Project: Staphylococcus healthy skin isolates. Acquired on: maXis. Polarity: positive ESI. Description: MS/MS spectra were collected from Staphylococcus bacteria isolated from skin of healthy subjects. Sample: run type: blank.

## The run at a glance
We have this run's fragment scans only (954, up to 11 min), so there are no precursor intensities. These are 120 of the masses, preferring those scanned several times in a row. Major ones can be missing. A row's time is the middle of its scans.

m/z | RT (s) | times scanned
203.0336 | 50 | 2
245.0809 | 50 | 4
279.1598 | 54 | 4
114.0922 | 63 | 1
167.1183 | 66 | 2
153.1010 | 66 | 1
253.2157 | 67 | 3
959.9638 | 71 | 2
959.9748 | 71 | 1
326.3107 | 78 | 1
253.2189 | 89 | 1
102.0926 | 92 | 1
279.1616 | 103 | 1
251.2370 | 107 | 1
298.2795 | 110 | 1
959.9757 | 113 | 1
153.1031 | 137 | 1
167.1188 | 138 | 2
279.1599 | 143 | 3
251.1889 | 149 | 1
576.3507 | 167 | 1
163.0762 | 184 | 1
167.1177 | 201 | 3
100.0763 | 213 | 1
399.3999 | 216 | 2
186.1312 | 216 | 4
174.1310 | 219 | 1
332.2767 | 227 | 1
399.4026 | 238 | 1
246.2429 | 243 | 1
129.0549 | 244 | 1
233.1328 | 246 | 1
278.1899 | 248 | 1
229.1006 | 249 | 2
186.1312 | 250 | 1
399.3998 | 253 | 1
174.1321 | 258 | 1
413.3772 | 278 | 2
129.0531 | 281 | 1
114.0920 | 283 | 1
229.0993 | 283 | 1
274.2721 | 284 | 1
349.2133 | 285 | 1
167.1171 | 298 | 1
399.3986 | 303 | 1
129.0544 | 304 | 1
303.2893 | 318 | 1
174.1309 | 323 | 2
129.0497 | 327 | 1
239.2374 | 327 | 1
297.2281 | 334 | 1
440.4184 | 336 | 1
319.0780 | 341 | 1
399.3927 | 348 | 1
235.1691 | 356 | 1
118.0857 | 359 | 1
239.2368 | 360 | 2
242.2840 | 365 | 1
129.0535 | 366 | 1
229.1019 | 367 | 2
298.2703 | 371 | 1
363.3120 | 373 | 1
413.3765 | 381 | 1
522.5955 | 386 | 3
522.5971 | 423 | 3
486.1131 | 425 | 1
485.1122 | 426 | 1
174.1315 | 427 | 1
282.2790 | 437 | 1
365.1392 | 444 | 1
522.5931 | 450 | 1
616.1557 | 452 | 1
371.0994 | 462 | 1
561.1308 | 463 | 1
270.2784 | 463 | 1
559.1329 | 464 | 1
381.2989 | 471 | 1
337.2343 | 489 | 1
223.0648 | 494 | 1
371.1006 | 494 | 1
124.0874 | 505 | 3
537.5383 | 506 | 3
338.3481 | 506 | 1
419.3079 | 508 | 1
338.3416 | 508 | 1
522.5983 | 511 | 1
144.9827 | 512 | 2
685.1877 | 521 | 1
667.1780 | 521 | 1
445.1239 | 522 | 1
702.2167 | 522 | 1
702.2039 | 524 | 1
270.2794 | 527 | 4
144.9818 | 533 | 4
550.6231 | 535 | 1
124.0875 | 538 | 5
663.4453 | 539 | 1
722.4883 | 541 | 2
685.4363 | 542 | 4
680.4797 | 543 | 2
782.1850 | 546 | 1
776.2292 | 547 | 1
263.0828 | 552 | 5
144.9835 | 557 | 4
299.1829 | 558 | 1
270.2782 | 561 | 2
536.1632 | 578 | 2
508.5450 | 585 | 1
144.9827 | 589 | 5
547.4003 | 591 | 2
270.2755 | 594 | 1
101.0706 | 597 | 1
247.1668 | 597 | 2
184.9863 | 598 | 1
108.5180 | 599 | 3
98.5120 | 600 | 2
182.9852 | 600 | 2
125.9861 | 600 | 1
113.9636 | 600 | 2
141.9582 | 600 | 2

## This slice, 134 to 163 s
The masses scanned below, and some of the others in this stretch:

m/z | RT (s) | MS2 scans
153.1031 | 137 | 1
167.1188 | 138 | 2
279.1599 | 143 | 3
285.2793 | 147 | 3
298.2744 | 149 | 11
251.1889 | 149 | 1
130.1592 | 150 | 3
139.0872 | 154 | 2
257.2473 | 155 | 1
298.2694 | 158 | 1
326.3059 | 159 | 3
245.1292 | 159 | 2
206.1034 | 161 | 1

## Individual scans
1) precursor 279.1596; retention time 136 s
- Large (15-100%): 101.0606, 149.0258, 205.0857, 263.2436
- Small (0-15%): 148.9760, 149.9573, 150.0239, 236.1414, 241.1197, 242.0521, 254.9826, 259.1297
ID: Tentative composition C16H23O4+. This scan alone may not settle the call. Much of the strong signal is not assigned to this ion.

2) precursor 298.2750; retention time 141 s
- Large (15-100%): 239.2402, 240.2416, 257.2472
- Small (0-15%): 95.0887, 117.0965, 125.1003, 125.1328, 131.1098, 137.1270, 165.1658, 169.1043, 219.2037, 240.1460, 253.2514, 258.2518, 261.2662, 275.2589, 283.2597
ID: Tentative composition C18H36NO2+.
Peaks: 125.1328 = C9H17+ loss of C9H19NO2; 253.2514 = C17H33O+ loss of CH3NO; 257.2472 = C16H33O2+ loss of C2H3N

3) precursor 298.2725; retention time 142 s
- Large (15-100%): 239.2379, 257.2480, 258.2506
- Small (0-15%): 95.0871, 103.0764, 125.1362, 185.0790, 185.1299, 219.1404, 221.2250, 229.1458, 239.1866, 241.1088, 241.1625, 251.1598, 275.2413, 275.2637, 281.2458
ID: Tentative composition C18H36NO2+.
Peaks: 95.0871 = C7H11+; 103.0764 = C5H11O2+ loss of C13H25N; 221.2250 = C16H29+ loss of C2H7NO2; 239.2379 = C16H31O+ loss of C2H5NO; 257.2480 = C16H33O2+ loss of C2H3N; 281.2458 = C18H33O2+ loss of NH3

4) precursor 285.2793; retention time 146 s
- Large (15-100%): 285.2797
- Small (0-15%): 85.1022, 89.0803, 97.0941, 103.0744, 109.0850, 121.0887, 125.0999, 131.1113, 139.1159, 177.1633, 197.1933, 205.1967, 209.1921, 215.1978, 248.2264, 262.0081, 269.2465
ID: Tentative composition C18H37O2+.

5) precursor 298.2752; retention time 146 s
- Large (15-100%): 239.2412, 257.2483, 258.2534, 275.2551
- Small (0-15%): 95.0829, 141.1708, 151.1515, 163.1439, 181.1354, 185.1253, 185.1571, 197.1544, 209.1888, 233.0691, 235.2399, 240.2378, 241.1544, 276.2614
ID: The ion is C18H36NO2+. This scan alone may not settle the call.

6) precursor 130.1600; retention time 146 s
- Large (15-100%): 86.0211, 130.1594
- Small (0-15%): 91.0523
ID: Tentative composition C8H20N+. This scan alone may not settle the call.

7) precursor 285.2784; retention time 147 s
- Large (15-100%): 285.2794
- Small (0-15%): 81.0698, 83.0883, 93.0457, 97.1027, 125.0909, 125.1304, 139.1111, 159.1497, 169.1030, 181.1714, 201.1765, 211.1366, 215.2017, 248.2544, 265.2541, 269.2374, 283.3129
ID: Tentative composition C18H37O2+.

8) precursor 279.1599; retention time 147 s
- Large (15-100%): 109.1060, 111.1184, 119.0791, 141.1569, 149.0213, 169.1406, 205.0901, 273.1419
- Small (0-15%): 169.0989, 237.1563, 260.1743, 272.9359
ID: Tentative composition C16H23O4+. This scan alone may not settle the call. Much of the strong signal is not assigned to this ion.

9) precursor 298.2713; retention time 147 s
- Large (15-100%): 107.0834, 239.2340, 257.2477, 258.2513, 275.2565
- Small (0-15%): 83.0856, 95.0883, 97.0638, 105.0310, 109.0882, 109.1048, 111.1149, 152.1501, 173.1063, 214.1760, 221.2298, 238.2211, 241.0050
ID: Tentative composition C18H36NO2+.
Peaks: 83.0856 = C6H11+; 97.0638 = C6H9O+; 111.1149 = C8H15+ loss of C10H21NO2; 239.2340 = C16H31O+ loss of C2H5NO; 257.2477 = C16H33O2+ loss of C2H3N

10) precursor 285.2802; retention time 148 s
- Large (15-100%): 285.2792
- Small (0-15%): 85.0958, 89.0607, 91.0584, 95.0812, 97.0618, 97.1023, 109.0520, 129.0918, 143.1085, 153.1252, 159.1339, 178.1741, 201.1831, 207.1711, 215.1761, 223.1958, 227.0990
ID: Tentative composition C18H37O2+. This scan alone may not settle the call.

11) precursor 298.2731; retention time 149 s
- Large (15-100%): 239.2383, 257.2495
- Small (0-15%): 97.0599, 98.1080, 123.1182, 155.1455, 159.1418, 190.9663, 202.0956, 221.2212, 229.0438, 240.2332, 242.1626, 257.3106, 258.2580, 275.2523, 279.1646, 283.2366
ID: The ion is C18H36NO2+.
Peaks: 123.1182 = C9H15+ loss of C9H21NO2; 239.2383 = C16H31O+ loss of C2H5NO; 240.2332 = C15H30NO+ loss of C3H6O; 257.2495 = C16H33O2+ loss of C2H3N

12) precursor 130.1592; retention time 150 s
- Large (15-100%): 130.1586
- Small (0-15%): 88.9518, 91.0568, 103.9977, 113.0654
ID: Tentative composition C8H20N+. This scan alone may not settle the call.

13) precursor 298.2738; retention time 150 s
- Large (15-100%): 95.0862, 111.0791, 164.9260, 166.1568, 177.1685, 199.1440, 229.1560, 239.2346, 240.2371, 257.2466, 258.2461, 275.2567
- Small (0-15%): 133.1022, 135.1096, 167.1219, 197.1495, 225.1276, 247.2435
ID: The ion is C18H36NO2+.

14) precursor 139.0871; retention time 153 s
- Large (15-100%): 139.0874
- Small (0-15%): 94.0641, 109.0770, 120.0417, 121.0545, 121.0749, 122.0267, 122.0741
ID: The ion is C7H11N2O+. This scan alone may not settle the call.

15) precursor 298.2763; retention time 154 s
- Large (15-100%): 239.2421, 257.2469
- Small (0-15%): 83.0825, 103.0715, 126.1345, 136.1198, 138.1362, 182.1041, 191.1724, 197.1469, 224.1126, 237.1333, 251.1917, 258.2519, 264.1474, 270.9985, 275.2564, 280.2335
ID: Tentative composition C18H36NO2+. This scan alone may not settle the call.

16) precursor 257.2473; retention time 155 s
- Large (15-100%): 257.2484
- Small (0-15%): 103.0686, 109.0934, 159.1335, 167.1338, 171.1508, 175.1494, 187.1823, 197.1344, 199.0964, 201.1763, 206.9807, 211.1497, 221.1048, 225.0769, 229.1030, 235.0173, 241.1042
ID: Tentative composition C16H33O2+. This scan alone may not settle the call.

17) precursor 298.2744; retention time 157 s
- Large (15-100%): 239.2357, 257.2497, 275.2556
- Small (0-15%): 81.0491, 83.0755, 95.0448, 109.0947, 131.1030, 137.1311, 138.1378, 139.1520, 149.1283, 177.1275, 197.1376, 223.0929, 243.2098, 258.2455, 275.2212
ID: Tentative composition C18H36NO2+.
Peaks: 137.1311 = C10H17+ loss of C8H19NO2; 239.2357 = C16H31O+ loss of C2H5NO; 257.2497 = C16H33O2+ loss of C2H3N

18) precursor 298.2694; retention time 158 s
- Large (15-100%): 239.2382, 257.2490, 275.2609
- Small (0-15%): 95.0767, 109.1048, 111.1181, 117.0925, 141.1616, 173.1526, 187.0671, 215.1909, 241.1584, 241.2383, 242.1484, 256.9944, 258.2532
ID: Tentative composition C18H36NO2+. This scan alone may not settle the call.
Peaks: 111.1181 = C8H15+ loss of C10H21NO2; 117.0925 = C6H13O2+ loss of C12H23N; 173.1526 = C10H21O2+ loss of C8H15N; 239.2382 = C16H31O+ loss of C2H5NO; 257.2490 = C16H33O2+ loss of C2H3N

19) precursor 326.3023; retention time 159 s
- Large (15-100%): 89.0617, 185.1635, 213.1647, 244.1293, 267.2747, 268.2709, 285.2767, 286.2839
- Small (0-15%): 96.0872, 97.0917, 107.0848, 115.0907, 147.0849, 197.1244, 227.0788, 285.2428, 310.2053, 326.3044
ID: Tentative composition C20H40NO2+. This scan alone may not settle the call. Much of the strong signal is not assigned to this ion.

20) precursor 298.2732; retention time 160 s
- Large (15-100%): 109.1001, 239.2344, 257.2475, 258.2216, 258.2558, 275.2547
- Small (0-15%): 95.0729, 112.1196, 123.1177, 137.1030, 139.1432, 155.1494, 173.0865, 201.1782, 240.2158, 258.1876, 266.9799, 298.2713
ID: Tentative composition C18H36NO2+.
Peaks: 109.1001 = C8H13+ loss of C10H23NO2; 123.1177 = C9H15+ loss of C9H21NO2; 239.2344 = C16H31O+ loss of C2H5NO; 257.2475 = C16H33O2+ loss of C2H3N; 298.2713 = precursor

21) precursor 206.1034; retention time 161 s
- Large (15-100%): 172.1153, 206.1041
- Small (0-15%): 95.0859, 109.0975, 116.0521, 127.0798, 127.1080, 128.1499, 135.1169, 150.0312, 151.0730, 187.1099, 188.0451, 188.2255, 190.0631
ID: Tentative composition C9H20NS2+.

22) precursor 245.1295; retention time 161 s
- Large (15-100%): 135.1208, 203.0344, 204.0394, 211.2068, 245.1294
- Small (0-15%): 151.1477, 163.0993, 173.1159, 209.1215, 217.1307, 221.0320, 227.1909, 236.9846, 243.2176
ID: Tentative composition C14H17N2O2+. This scan alone may not settle the call. Much of the strong signal is not assigned to this ion.

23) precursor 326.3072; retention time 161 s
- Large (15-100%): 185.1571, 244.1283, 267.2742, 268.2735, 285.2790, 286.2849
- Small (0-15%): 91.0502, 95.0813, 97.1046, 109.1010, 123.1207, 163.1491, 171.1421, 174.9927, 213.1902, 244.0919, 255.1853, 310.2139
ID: Tentative composition C20H40NO2+.

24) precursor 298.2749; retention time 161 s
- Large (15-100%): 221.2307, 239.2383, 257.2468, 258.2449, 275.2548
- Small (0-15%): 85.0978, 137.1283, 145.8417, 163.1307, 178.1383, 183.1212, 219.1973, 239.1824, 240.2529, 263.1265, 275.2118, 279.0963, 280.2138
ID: Tentative composition C18H36NO2+.
Peaks: 239.2383 = C16H31O+ loss of C2H5NO; 257.2468 = C16H33O2+ loss of C2H3N; 258.2449 = C15H32NO2+ loss of C3H4

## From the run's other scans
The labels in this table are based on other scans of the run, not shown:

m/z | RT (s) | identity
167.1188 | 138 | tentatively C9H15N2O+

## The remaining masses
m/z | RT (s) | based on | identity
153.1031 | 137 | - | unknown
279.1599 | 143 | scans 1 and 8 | tentatively C16H23O4+ (the spectrum may be mixed)
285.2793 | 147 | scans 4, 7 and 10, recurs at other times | tentatively C18H37O2+ (perhaps background, or a peak's tail)
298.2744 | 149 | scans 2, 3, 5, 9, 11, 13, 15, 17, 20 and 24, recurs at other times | tentatively C18H36NO2+ (perhaps background, or a peak's tail)
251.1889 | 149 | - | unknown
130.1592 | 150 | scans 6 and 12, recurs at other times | tentatively C8H20N+ (perhaps background, or a peak's tail)
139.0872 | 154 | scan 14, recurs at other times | probably C7H11N2O+ (perhaps background, or a peak's tail)
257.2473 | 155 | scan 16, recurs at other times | tentatively C16H33O2+ (perhaps background, or a peak's tail)
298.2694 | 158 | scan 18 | tentatively C18H36NO2+
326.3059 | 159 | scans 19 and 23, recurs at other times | tentatively C20H40NO2+ (the spectrum may be mixed) (perhaps background, or a peak's tail)
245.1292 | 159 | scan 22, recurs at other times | tentatively C14H17N2O2+ (the spectrum may be mixed) (perhaps background, or a peak's tail)
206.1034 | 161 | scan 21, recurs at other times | tentatively C9H20NS2+ (perhaps background, or a peak's tail)